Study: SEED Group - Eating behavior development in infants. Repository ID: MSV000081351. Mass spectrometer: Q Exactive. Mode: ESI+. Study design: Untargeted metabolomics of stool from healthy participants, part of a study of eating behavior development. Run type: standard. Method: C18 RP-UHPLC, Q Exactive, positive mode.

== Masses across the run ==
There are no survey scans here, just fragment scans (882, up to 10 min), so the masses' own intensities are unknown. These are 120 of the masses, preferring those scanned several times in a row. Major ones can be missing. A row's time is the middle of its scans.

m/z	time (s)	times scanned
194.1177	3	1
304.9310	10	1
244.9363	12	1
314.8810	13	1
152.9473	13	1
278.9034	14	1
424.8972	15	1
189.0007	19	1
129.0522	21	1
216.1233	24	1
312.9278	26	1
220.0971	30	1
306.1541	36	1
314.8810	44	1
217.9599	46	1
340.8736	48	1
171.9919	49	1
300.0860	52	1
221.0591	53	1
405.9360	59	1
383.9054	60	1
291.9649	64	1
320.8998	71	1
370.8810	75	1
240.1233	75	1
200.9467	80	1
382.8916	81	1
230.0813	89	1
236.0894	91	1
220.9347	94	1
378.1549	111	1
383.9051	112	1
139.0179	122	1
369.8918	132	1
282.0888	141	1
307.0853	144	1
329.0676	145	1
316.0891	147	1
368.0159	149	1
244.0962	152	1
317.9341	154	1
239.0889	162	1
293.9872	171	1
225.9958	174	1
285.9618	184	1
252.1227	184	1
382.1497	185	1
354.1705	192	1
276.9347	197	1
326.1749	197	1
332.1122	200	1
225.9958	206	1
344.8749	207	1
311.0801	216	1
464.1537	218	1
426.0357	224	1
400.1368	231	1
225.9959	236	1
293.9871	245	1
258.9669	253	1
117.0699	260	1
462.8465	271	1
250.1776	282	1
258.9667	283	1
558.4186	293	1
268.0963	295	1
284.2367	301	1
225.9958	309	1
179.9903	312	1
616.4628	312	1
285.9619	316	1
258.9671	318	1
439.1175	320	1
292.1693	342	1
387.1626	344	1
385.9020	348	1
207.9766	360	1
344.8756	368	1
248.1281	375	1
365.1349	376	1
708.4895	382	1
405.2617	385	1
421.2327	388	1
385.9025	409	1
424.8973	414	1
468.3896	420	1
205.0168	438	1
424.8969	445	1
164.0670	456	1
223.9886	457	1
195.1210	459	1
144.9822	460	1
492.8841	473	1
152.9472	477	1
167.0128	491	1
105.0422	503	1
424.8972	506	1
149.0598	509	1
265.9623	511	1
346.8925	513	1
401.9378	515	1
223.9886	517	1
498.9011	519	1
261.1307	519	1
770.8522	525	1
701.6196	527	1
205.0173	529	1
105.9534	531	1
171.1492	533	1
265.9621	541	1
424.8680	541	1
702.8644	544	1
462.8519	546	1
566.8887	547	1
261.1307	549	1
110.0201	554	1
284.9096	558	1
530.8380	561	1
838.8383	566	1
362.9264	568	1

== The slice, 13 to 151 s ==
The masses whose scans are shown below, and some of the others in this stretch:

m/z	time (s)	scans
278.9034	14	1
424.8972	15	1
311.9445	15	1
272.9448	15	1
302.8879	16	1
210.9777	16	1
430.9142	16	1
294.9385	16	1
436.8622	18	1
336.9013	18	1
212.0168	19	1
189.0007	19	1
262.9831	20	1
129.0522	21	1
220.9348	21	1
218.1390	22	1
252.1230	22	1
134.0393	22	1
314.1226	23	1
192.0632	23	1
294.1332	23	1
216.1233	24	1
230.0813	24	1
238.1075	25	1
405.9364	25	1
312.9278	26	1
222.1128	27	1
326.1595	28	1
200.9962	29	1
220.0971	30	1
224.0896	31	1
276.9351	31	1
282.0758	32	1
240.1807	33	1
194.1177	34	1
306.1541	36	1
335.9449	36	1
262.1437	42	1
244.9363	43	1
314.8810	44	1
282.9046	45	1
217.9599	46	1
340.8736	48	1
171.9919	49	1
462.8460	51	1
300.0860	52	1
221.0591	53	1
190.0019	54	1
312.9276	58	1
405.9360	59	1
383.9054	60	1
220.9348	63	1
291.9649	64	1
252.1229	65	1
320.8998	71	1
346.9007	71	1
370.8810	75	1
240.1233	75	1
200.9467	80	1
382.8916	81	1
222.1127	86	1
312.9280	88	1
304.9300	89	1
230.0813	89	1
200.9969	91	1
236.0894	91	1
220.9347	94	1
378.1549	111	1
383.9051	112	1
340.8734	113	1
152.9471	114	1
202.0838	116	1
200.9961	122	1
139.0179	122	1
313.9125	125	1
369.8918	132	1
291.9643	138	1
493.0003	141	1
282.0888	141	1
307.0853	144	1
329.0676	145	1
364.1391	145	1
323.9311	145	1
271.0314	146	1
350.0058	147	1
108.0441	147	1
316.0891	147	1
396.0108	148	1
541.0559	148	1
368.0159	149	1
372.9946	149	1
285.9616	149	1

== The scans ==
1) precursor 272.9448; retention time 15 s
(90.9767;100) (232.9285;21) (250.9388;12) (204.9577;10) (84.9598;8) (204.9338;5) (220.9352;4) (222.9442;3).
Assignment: Reads as inorganic or metal-containing ion.

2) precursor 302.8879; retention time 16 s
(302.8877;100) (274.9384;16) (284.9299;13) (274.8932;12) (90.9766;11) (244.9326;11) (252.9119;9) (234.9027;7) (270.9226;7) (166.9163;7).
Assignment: Reads as inorganic or metal-containing ion.

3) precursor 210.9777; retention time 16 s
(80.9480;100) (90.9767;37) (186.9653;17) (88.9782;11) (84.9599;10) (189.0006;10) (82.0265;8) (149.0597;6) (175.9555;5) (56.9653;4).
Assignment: Reads as inorganic or metal-containing ion.

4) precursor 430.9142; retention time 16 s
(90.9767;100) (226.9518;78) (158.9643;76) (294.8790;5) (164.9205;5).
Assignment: Reads as salt cluster ion.

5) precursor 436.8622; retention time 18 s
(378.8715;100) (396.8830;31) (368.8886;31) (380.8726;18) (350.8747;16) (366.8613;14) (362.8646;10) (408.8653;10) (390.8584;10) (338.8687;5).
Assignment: Reads as inorganic or metal-containing ion.

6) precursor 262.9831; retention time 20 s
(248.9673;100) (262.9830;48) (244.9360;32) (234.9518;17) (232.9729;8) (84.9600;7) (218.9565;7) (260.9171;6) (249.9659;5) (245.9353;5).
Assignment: Reads as inorganic or metal-containing ion.

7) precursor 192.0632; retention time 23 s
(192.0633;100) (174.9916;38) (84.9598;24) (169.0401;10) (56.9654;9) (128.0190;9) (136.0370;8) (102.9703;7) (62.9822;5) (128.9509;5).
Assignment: Ion formula C8H11NNaO3+; adduct and structure open. Another ion of the same compound would help confirm this.

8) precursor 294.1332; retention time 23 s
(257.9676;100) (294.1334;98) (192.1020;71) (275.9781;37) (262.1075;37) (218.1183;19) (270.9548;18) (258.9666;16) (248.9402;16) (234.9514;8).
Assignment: Ion formula probably C15H20NO5+. A better scan would help confirm this.

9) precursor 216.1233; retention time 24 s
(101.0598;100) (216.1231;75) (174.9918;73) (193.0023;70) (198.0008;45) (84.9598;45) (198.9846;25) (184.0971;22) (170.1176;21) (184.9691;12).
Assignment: C10H18NO4+; most likely C10H17NO4 as [M+H]+. No structure assigned.

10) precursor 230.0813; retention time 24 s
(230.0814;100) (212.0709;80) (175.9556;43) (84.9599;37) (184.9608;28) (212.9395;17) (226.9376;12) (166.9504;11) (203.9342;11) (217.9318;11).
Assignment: Ion formula probably C13H12NO3+. This spectrum alone may not be enough to confirm it.

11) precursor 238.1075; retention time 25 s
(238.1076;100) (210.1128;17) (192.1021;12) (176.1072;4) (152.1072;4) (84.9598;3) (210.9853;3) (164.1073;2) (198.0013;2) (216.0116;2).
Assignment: C12H16NO4+; most likely C12H15NO4 as [M+H]+. No structure assigned.
Peak assignments:
  238.1076 C12H16NO4+ precursor
  210.1128 C11H16NO3+
  192.1021 C11H14NO2+
  176.1072 C11H14NO+
  164.1073 C10H14NO+
  152.1072 C9H14NO+

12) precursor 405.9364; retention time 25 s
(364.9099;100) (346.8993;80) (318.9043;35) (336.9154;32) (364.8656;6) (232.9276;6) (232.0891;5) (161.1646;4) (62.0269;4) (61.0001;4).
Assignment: Reads as inorganic or metal-containing ion.

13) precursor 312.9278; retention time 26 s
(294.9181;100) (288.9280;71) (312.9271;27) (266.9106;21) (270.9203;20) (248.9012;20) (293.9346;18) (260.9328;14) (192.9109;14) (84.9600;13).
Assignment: Reads as inorganic or metal-containing ion.

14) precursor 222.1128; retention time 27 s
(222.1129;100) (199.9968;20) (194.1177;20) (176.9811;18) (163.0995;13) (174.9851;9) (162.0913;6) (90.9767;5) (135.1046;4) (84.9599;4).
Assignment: Ion formula probably C12H16NO3+.

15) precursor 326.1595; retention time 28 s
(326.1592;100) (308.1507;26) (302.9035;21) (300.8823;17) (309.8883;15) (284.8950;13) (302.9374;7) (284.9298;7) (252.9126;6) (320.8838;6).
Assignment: Ion formula probably C16H24NO6+.

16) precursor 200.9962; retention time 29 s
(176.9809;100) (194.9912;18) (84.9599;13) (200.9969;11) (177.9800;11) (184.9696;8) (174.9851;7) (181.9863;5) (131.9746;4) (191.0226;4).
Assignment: Reads as inorganic or metal-containing ion.

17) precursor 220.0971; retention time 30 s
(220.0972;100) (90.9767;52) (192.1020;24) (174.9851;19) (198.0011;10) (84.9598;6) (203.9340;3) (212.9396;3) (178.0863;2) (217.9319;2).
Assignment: Ion formula probably C12H14NO3+. Another ion of the same compound would help confirm this.

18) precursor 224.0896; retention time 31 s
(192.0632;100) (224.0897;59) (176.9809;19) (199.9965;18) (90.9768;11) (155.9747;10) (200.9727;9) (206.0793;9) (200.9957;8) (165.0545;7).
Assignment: C9H15NNaO4+; most likely C9H15NO4 as [M+Na]+. No structure assigned.
Peak assignments:
  224.0897 C9H15NNaO4+ precursor
  206.0793 C9H13NNaO3+
  192.0632 C8H11NNaO3+
  165.0545 C9H9O3+

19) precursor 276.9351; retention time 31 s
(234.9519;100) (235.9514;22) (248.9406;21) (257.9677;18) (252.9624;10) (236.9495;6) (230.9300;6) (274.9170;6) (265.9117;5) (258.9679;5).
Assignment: Reads as inorganic or metal-containing ion.

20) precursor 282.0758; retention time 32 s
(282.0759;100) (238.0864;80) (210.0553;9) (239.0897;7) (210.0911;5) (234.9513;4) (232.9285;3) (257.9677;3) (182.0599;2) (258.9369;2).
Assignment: Precursor loses CO2 to 238.0864. Tentative formulas, best first: C16H12NO4+ 0.82. If C16H12NO4+: fragment formulas: 238.0864 C15H12NO2+, 210.0911 C14H12NO+, 210.0553 C13H8NO2+. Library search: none.

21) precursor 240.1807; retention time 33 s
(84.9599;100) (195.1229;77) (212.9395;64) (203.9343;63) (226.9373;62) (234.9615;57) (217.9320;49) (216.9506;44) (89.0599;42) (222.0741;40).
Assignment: Ion formula C10H26NO5+; adduct and structure open. A better scan would help confirm this. Some main peaks are unassigned, so the spectrum may be mixed.

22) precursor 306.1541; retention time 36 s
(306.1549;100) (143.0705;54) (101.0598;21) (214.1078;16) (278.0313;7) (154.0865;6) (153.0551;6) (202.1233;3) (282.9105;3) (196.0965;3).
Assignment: Tentative formulas, best first: C13H24NO7+ 0.46. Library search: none.

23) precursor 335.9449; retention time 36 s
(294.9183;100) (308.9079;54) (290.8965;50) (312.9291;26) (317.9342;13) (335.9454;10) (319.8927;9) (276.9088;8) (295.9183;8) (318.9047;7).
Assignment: Reads as inorganic or metal-containing ion.

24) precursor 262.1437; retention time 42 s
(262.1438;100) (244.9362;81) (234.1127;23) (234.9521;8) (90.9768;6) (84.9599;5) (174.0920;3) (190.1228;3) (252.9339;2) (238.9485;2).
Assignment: Ion formula probably C15H20NO3+.

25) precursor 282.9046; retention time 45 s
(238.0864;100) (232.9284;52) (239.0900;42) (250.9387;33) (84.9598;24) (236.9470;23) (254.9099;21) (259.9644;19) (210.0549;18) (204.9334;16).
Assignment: Reads as inorganic or metal-containing ion.

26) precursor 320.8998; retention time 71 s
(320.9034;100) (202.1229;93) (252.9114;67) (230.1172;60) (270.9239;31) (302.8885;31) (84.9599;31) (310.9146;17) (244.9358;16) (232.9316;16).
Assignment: Reads as inorganic or metal-containing ion.

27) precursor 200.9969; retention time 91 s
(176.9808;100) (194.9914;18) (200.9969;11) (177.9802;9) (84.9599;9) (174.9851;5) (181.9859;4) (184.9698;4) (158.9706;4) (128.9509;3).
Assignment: Reads as inorganic or metal-containing ion.

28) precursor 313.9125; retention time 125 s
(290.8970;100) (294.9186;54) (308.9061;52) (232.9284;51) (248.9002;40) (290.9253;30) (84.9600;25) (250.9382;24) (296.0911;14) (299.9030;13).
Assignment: Reads as inorganic or metal-containing ion.

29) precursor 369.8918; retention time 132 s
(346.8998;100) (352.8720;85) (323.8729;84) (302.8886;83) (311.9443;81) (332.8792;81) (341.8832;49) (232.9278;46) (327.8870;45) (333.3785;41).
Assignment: Reads as inorganic or metal-containing ion.

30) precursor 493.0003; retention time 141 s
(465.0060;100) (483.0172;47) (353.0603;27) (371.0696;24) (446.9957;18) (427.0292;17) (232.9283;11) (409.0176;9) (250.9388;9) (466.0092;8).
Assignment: Precursor loses CO to 465.0060, CH2O2 to 446.9957. No formula scored well. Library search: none.

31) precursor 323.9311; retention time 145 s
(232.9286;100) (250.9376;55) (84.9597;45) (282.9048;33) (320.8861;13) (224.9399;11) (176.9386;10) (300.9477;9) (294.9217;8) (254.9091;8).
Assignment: Reads as inorganic or metal-containing ion.

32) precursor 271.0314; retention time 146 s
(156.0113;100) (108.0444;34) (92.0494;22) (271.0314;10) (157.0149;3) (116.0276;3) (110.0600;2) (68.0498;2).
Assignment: Neutral formula C9H10N4O2S2 ([M+H]+); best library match sulfamethizole, SMILES Cc1nnc(NS(=O)(=O)c2ccc(N)cc2)s1.
Peak assignments:
  271.0314 C9H11N4O2S2+ precursor
  156.0113 C6H6NO2S+ from *S(=O)(=O)c1ccc(N)cc1
  116.0276 C3H6N3S+
  110.0600 C6H8NO+
  108.0444 C6H6NO+
  92.0494 C6H6N+ from *c1ccc(N)cc1
  68.0498 C4H6N+

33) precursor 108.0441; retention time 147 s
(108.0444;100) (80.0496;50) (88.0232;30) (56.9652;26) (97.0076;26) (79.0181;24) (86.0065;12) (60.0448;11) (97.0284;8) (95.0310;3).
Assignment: Ion formula C6H6NO+; adduct and structure open. Possibly formed in the source.

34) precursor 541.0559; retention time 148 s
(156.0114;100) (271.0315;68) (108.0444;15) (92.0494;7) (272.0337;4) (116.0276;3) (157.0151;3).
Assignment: Appears at about the same time as scan 32, and the two masses fit one molecule, C9H10N4O2S2, as [M+H]+ there and [2M+H]+ here. Going by this scan only: Possibly a dimer of the ion at 271.0315. No formula scored well. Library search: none.

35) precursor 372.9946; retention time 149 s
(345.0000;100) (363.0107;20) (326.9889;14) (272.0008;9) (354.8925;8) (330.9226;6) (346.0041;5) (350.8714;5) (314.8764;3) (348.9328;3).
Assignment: Precursor loses CO to 345.0000, CH2O2 to 326.9889. Tentative formulas, best first: C16H9N2O5S2+ 0.22. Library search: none.

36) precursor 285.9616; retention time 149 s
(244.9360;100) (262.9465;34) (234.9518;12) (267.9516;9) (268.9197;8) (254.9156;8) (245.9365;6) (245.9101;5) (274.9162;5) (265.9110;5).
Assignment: Reads as inorganic or metal-containing ion.

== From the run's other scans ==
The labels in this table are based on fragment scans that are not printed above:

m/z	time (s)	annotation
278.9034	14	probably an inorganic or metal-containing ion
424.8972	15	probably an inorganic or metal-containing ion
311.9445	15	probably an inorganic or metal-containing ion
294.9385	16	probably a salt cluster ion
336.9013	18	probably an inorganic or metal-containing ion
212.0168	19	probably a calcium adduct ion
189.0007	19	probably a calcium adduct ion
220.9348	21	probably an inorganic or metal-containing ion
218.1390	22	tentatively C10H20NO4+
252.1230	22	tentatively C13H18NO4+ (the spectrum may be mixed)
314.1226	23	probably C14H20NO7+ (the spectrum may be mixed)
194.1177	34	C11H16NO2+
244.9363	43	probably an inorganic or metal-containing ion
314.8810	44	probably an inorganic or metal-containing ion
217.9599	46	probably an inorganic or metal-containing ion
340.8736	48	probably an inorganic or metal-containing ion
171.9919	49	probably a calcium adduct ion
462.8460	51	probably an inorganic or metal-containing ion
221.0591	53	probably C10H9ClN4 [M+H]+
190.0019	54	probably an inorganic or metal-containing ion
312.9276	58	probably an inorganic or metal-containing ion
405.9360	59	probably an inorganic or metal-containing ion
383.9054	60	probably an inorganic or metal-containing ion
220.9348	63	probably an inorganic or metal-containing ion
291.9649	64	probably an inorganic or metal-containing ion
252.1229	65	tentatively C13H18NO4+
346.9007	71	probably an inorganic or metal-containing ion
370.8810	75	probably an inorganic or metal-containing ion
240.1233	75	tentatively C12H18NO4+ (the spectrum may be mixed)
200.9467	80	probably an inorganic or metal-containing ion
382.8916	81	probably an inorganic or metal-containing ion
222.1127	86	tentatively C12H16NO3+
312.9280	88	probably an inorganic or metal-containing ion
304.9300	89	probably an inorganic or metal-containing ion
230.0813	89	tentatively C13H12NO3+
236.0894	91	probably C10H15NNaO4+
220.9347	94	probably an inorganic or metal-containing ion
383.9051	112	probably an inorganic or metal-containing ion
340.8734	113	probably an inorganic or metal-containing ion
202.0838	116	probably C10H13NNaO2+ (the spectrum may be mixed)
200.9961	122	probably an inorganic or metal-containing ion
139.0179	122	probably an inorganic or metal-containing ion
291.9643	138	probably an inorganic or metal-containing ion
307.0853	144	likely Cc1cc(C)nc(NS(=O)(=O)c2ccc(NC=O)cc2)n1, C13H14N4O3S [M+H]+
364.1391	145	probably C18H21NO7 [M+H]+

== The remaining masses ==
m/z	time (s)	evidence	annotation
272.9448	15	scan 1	probably an inorganic or metal-containing ion
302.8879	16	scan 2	probably an inorganic or metal-containing ion
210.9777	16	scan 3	probably an inorganic or metal-containing ion
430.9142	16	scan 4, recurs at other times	probably a salt cluster ion (perhaps background, or a peak's tail)
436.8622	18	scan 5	probably an inorganic or metal-containing ion
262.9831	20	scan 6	probably an inorganic or metal-containing ion
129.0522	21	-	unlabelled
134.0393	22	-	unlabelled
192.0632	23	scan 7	probably C8H11NNaO3+
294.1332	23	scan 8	tentatively C15H20NO5+
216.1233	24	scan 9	probably C10H17NO4 [M+H]+
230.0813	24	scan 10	tentatively C13H12NO3+
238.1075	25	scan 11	probably C12H15NO4 [M+H]+
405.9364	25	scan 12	probably an inorganic or metal-containing ion
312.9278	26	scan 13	probably an inorganic or metal-containing ion
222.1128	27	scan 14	tentatively C12H16NO3+
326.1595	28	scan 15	tentatively C16H24NO6+
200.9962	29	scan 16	probably an inorganic or metal-containing ion
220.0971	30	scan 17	tentatively C12H14NO3+
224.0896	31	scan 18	probably C9H15NO4 [M+Na]+
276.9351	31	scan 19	probably an inorganic or metal-containing ion
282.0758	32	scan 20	unlabelled
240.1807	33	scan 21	probably C10H26NO5+ (the spectrum may be mixed)
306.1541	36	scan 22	unlabelled
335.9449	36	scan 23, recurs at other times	probably an inorganic or metal-containing ion (perhaps background, or a peak's tail)
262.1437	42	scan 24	tentatively C15H20NO3+
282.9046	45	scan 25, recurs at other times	probably an inorganic or metal-containing ion (perhaps background, or a peak's tail)
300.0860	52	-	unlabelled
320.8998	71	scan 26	probably an inorganic or metal-containing ion
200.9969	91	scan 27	probably an inorganic or metal-containing ion
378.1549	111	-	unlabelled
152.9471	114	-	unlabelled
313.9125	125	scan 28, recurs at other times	probably an inorganic or metal-containing ion (perhaps background, or a peak's tail)
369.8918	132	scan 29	probably an inorganic or metal-containing ion
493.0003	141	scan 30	unlabelled
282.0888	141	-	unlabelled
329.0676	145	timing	probably [M+Na]+ of the molecule that gives 307.0853 (likely Cc1cc(C)nc(NS(=O)(=O)c2ccc(NC=O)cc2)n1)
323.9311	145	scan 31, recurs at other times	probably an inorganic or metal-containing ion (perhaps background, or a peak's tail)
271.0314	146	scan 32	putatively sulfamethizole, C9H10N4O2S2 [M+H]+, often an added standard
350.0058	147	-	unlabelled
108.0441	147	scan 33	probably C6H6NO+
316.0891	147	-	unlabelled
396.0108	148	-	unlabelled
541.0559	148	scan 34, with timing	probably [2M+H]+ of the molecule that gives 271.0314 (putatively sulfamethizole), often an added standard
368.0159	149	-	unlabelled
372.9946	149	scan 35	unlabelled
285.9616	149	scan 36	probably an inorganic or metal-containing ion

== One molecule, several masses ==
- At 144 s, 2 masses probably come from one molecule, likely Cc1cc(C)nc(NS(=O)(=O)c2ccc(NC=O)cc2)n1 (C13H14N4O3S): 307.0853 [M+H]+ and 329.0676 [M+Na]+.
- At 146 s, 2 masses probably come from one molecule, putatively sulfamethizole (C9H10N4O2S2), often an added standard: 271.0314 [M+H]+ and 541.0559 [2M+H]+.